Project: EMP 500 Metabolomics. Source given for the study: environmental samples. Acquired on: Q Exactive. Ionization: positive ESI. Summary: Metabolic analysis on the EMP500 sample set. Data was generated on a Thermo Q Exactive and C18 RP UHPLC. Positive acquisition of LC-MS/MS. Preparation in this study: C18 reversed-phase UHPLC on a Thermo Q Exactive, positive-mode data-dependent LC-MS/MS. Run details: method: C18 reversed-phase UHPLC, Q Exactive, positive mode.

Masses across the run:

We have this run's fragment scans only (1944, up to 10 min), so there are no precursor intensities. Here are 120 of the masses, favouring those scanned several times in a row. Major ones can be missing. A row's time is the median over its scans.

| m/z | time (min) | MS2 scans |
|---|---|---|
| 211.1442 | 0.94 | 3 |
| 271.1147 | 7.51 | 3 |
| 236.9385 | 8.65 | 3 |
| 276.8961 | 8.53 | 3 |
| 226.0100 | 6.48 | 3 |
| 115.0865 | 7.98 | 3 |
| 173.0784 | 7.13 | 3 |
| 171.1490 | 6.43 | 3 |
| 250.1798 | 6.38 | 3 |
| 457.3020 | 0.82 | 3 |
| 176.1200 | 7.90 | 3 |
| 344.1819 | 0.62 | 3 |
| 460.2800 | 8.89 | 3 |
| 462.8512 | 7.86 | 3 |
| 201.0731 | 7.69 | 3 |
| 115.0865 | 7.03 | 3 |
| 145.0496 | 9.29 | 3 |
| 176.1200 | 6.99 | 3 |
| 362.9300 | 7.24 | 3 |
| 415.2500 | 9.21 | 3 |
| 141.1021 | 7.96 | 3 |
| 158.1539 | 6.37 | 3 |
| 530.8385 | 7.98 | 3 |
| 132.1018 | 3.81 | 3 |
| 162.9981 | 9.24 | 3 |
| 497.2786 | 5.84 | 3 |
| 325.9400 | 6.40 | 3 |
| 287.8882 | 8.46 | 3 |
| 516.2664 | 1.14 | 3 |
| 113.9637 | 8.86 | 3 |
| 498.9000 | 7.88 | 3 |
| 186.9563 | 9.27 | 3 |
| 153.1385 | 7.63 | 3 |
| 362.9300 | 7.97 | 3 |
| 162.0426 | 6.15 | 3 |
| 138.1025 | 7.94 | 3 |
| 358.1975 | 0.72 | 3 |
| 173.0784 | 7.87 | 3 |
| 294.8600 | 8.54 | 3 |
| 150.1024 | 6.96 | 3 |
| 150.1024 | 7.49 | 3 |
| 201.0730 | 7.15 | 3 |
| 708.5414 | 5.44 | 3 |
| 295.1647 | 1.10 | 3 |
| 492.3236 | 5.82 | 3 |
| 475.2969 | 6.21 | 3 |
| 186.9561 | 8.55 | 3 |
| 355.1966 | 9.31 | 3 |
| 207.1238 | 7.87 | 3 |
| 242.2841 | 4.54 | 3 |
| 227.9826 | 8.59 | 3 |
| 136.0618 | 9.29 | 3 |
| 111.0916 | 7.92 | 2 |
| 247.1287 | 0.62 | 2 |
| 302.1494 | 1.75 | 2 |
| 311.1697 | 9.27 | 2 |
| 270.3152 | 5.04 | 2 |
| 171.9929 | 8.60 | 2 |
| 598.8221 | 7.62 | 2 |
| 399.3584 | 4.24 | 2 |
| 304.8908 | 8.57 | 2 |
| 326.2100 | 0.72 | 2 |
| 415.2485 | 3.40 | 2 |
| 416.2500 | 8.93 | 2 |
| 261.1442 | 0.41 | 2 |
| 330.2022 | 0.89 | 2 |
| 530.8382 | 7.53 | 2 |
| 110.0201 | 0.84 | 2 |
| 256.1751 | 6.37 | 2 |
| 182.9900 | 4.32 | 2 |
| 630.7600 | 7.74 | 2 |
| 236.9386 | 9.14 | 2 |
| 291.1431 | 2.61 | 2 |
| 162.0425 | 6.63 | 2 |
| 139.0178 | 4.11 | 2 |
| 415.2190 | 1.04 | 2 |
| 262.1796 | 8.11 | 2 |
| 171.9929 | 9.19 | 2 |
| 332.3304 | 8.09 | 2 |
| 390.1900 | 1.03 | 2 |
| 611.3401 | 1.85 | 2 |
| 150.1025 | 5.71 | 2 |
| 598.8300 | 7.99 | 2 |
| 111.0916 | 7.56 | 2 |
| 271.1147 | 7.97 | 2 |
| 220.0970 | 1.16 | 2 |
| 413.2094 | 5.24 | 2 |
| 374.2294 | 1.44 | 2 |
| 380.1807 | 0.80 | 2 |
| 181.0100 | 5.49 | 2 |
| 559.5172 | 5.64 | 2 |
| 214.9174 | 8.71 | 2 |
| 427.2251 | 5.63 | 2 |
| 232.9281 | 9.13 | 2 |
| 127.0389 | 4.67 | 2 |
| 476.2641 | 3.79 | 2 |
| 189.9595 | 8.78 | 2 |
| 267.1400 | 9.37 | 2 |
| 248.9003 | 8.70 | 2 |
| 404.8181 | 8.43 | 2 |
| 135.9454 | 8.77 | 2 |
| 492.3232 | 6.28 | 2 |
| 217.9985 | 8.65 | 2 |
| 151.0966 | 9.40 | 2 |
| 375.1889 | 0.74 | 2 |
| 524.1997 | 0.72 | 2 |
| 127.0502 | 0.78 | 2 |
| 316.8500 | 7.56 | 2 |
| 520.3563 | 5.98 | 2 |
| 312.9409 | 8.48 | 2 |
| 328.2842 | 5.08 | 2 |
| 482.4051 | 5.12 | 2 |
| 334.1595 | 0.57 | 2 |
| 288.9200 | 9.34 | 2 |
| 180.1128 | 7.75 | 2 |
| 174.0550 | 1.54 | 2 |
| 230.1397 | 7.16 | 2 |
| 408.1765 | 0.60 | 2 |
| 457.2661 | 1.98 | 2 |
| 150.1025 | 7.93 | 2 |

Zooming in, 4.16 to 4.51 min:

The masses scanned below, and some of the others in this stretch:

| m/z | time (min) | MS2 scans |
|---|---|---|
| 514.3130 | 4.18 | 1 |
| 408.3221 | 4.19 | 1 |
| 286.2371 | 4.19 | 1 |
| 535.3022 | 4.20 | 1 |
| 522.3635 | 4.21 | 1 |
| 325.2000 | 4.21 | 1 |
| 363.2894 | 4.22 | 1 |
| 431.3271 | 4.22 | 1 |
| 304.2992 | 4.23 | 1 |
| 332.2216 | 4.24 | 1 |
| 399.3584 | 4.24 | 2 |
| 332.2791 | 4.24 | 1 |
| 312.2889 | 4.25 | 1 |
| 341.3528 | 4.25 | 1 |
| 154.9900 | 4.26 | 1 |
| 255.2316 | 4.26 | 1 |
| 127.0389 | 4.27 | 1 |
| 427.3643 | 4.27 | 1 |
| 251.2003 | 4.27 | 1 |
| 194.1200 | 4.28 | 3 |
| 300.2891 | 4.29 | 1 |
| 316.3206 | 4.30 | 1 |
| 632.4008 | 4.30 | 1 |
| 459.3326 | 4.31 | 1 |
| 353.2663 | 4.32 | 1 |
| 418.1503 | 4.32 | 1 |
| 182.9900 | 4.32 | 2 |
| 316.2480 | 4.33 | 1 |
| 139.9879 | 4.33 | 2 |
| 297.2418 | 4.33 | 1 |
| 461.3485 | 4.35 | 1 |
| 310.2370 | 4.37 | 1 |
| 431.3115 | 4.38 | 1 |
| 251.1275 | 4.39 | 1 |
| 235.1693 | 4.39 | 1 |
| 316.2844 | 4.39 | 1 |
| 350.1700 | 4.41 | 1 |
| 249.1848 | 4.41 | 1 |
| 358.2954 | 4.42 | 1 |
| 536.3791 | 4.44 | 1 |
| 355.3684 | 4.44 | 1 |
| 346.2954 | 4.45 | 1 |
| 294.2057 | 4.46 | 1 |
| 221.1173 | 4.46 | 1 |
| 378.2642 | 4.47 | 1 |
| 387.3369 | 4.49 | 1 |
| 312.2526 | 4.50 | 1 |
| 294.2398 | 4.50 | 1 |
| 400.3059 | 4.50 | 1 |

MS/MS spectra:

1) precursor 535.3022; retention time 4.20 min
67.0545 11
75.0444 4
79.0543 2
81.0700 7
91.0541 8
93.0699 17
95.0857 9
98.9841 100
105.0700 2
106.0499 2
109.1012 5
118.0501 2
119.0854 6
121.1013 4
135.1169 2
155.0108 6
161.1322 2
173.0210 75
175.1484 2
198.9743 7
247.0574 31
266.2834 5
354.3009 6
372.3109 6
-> Low-mass fragments fit 95.0857 C7H11+, 93.0699 C7H9+, 91.0541 C7H7+, 81.0700 C6H9+, 67.0545 C5H7+. Formula: undetermined. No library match.

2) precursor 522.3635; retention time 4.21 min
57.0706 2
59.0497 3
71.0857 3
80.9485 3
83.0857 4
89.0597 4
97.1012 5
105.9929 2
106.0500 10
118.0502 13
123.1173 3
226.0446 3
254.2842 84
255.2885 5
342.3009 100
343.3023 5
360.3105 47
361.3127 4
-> Fragments: 342.3009 C20H40NO3+, 254.2842 C17H36N+. Ion C26H52NO9+, likely [M+H]+ of C26H51NO9; structure open. (p = 0.96)

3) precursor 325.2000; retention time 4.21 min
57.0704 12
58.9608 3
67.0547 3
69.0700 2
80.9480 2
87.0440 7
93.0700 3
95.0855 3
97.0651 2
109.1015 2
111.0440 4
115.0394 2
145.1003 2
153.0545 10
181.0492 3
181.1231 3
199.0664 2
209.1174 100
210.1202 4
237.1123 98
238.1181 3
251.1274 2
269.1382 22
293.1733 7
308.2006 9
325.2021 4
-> Mass differences fit C4H8 to 269.1382. Assigned ions: 237.1123 C13H17O4+, 209.1174 C12H17O3+. Ion C18H29O5+, likely [M+H]+ of C18H28O5; structure open. (p = 0.82)

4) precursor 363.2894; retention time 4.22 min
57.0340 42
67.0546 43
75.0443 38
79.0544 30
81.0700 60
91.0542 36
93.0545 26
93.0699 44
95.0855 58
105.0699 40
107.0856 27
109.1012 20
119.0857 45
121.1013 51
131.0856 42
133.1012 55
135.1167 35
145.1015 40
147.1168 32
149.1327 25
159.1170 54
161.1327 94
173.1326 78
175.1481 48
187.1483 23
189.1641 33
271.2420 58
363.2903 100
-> Formula only (level 4): ion C23H39O3+; adduct uncertain.

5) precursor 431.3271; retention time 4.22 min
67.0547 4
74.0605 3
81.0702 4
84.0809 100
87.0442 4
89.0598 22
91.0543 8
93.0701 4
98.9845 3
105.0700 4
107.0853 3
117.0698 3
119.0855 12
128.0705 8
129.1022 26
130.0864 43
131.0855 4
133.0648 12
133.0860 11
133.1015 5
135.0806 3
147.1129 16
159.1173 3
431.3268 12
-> [M+H]+ of C26H42N2O3. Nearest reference: FA 20:5 amide of lysine; the fit is partial. The chain is known only by its carbons and double bonds.

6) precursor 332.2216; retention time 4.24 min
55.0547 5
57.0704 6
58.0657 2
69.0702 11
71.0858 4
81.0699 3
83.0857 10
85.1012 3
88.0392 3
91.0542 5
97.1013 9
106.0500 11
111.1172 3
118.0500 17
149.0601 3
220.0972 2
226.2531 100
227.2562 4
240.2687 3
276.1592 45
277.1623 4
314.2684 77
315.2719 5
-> Mass differences fit C4H8 to 276.1592. Tentative composition C20H30NO3+. This scan alone may not settle the call. Much of the strong signal is not assigned to this ion.

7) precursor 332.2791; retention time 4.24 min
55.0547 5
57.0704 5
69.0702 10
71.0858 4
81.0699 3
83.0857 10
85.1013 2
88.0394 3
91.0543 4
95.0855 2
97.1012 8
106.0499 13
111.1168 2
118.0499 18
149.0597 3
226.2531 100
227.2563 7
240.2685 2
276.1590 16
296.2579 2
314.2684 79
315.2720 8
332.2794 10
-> Tentative composition C18H38NO4+. (p = 0.63)

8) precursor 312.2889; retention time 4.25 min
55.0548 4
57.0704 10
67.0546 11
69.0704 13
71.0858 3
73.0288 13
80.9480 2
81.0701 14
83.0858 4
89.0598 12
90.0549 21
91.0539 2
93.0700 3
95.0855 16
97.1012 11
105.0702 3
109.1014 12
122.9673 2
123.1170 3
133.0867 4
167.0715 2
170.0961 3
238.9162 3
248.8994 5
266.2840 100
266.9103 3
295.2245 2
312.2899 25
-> Mass differences fit CH2O2 to 266.2840. Ion C19H38NO2+, likely [M+H]+ of C19H37NO2; structure open. (p = 0.90)

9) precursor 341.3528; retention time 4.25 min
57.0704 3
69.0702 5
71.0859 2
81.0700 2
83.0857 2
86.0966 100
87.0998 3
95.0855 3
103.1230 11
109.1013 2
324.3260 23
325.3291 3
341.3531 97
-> Ion C21H45N2O+, likely [M+H]+ of C21H44N2O; structure open. (p = 0.99).
Candidates for C21H44N2O [M+H]+, with the chance of each: N-(5-aminopentyl)hexadecanamide, CCCCCCCCCCCCCCCC(=O)NCCCCCN (in silico) (11%) | something else (89%)

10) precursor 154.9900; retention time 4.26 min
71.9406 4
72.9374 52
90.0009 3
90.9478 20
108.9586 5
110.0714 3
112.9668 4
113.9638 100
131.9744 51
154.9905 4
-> Reads as inorganic or metal-containing ion. (p = 0.80)

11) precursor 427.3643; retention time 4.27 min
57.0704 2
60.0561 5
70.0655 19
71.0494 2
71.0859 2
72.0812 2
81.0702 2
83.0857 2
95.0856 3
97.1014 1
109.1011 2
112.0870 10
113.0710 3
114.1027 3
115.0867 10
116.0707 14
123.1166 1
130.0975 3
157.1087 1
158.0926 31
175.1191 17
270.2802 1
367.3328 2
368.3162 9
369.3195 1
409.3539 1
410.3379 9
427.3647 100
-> Ion C23H47N4O3+, likely [M+H]+ of C23H46N4O3; structure open. (p = 0.96).
Candidates for C23H46N4O3 [M+H]+, with the chance of each: CCCCCCCCCCCCCCCCC(=O)NC(CCCNC(=N)N)C(=O)O (in silico) (12%) | something else (88%)

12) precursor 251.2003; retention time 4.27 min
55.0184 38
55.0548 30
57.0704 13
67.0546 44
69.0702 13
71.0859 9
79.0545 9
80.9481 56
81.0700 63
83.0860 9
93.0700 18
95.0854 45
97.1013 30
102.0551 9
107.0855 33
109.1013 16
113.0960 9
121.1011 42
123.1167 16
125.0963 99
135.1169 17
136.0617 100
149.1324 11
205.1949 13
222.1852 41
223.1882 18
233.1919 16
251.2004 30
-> Mass differences fit CH2O2 to 205.1949. Fragment formulas: 125.0963 C8H13O+, 95.0854 C7H11+, 81.0700 C6H9+. Composition C16H27O2+; not identified further. (p = 1.00)

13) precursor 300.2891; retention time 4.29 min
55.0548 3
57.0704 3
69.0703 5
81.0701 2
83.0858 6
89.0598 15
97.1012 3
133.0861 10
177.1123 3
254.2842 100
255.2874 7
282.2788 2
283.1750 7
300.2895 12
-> Assigned product ions: 254.2842 C17H36N+, 83.0858 C6H11+, 69.0703 C5H9+. Ion C18H38NO2+, likely [M+H]+ of C18H37NO2; structure open. (p = 0.83).
Candidates for C18H37NO2 [M+H]+, with the chance of each: 2-aminooctadecanoic acid, CCCCCCCCCCCCCCCCC(N)C(=O)O (6%) | 3-dehydro-sphinganine, CCCCCCCCCCCCCCCC(=O)C(N)CO (5%) | something else (89%)

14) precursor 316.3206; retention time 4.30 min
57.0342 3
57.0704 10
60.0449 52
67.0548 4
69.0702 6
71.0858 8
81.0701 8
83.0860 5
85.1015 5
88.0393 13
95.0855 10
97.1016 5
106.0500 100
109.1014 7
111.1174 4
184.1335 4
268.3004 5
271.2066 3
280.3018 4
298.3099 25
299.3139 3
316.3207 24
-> Mass differences fit H2O to 298.3099. Tentative composition C19H42NO2+.

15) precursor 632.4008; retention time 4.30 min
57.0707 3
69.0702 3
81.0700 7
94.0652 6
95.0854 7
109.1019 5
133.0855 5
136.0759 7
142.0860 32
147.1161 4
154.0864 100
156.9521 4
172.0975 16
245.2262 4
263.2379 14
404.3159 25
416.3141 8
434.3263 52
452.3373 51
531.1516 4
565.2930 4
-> Mass differences fit C6H12O6 to 452.3373. Candidate ion formulas, none certain: C32H58NO11+, score 0.62. Assuming C32H58NO11+: assigned ions: 452.3373 C26H46NO5+, 434.3263 C26H44NO4+, 154.0864 C8H12NO2+. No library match.

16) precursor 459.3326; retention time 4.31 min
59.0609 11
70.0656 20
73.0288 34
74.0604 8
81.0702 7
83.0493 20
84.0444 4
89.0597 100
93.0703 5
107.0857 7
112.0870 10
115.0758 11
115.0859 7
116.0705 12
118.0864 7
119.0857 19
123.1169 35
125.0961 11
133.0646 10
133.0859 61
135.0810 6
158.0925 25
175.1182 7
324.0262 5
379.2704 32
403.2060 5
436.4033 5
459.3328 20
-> Low-mass fragments fit 158.0925 C6H12N3O2+, 133.0859 C6H13O3+, 123.1169 C9H15+, 89.0597 C4H9O2+, 73.0288 C3H5O2+. Formula: undetermined. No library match.

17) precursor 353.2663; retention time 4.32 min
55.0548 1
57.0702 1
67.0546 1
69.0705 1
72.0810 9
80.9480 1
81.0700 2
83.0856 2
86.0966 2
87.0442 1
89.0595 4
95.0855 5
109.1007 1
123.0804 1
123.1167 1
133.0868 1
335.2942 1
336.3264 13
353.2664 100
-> Low-mass fragments fit 95.0855 C7H11+, 89.0595 C4H9O2+, 86.0966 C5H12N+, 81.0700 C6H9+, 72.0810 C4H10N+. Formula: undetermined. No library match.

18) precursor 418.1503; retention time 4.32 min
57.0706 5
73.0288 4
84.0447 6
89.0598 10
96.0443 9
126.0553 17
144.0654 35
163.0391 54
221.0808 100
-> Assigned product ions: 221.0808 C12H13O4+, 163.0391 C9H7O3+, 144.0654 C6H10NO3+. Tentative composition C21H24NO8+. (p = 0.75).
Candidates for C21H20O8 [M+NH4]+, with the chance of each: O=C(C=Cc1ccc(O)c(O)c1)OCCCOC(=O)C=Cc1ccc(O)c(O)c1 (9%) | COC(=O)c1ccccc1C(=O)OCCCOC(=O)c1ccccc1C(=O)OC (6%) | something else (85%)

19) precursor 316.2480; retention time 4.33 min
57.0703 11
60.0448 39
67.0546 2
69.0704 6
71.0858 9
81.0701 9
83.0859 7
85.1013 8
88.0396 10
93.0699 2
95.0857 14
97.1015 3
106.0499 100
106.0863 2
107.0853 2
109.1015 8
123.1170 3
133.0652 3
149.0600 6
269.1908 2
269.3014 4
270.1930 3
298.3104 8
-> Fragment formulas: 106.0499 C3H8NO3+, 95.0857 C7H11+, 60.0448 C2H6NO+. C17H33NO4, [M+H]+, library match (level 2). SMILES CCCCCCCCCCCCCC(=O)NC(CO)C(=O)O Branching and double-bond position are not determined by this spectrum.

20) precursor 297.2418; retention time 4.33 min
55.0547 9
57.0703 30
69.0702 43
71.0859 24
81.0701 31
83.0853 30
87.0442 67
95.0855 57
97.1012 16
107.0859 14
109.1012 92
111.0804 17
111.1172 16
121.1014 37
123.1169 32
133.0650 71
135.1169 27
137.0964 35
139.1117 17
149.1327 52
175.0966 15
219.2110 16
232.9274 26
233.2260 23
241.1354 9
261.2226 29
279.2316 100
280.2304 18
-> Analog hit: FA 18:1 | [M+H-H2O]+ | delta +31.9898 | +O2. 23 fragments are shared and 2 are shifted. Ion formula C18H33O3+. The link is tentative.

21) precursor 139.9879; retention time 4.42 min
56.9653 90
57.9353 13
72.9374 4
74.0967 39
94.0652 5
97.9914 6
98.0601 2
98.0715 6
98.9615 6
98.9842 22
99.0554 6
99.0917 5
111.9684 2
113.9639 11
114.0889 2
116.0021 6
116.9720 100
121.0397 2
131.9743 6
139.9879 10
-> Reads as inorganic or metal-containing ion. (p = 0.80)

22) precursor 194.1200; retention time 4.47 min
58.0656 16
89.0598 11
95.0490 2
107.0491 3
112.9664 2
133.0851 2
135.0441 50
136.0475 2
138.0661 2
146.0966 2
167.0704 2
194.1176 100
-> Ion C11H16NO2+, likely [M+H]+ of C11H15NO2; structure open. (p = 0.82).
Candidates for C11H15NO2 [M+H]+, with the chance of each: Butyl 4-aminobenzoate, CCCCOC(=O)c1ccc(N)cc1 (20%) | pentyl pyridine-4-carboxylate, CCCCCOC(=O)c1ccncc1 (4%) | something else (76%)

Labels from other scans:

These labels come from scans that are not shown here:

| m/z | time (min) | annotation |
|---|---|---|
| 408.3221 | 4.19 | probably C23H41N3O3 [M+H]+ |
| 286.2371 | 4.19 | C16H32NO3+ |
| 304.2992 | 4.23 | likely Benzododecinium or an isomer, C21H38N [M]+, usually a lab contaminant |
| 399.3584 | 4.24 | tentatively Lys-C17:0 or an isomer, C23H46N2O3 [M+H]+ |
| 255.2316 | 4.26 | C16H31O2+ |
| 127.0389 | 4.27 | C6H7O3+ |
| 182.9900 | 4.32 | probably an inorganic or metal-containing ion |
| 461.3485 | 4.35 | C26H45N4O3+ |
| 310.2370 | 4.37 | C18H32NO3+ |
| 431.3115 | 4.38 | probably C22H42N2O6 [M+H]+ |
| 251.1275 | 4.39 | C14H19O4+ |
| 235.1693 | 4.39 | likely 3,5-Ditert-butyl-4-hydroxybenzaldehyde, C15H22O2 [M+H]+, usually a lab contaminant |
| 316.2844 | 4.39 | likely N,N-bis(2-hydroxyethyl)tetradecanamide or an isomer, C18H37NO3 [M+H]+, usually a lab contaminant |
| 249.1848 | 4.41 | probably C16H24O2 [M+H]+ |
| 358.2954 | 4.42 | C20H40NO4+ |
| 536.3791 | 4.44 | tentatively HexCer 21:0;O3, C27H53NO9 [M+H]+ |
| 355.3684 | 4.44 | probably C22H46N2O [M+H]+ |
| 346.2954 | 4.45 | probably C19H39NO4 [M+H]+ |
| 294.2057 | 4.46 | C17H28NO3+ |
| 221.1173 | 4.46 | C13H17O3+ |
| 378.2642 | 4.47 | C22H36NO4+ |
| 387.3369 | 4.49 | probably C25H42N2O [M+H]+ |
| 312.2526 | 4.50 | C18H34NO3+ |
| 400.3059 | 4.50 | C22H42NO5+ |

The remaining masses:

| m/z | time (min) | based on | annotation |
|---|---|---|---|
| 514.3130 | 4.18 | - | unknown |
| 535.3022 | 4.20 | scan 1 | unknown |
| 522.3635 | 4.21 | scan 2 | probably C26H51NO9 [M+H]+ |
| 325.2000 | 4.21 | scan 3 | probably C18H28O5 [M+H]+ |
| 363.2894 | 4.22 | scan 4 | C23H39O3+ |
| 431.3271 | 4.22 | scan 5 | tentatively FA 20:5 amide of lysine or an isomer, C26H42N2O3 [M+H]+ |
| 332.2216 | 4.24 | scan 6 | tentatively C20H30NO3+ (the spectrum may be mixed) |
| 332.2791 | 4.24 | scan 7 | tentatively C18H38NO4+ |
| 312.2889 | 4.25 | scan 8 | probably C19H37NO2 [M+H]+ |
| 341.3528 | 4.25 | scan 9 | probably C21H44N2O [M+H]+ |
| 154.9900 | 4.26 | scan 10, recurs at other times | probably an inorganic or metal-containing ion (perhaps background, or a peak's tail) |
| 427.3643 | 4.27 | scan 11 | probably C23H46N4O3 [M+H]+ |
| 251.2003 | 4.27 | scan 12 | C16H27O2+ |
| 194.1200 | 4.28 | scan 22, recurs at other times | probably C11H15NO2 [M+H]+ (perhaps background, or a peak's tail) |
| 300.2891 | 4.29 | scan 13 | probably C18H37NO2 [M+H]+ |
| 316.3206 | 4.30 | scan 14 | tentatively C19H42NO2+ |
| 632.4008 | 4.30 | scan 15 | unknown |
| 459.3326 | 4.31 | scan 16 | unknown |
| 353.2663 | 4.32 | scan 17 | unknown |
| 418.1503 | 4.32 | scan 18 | tentatively C21H24NO8+ |
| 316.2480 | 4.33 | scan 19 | putatively CCCCCCCCCCCCCC(=O)NC(CO)C(=O)O or an isomer, C17H33NO4 [M+H]+ |
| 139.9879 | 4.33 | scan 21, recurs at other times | probably an inorganic or metal-containing ion (perhaps background, or a peak's tail) |
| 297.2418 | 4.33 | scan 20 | C18H33O3+ |
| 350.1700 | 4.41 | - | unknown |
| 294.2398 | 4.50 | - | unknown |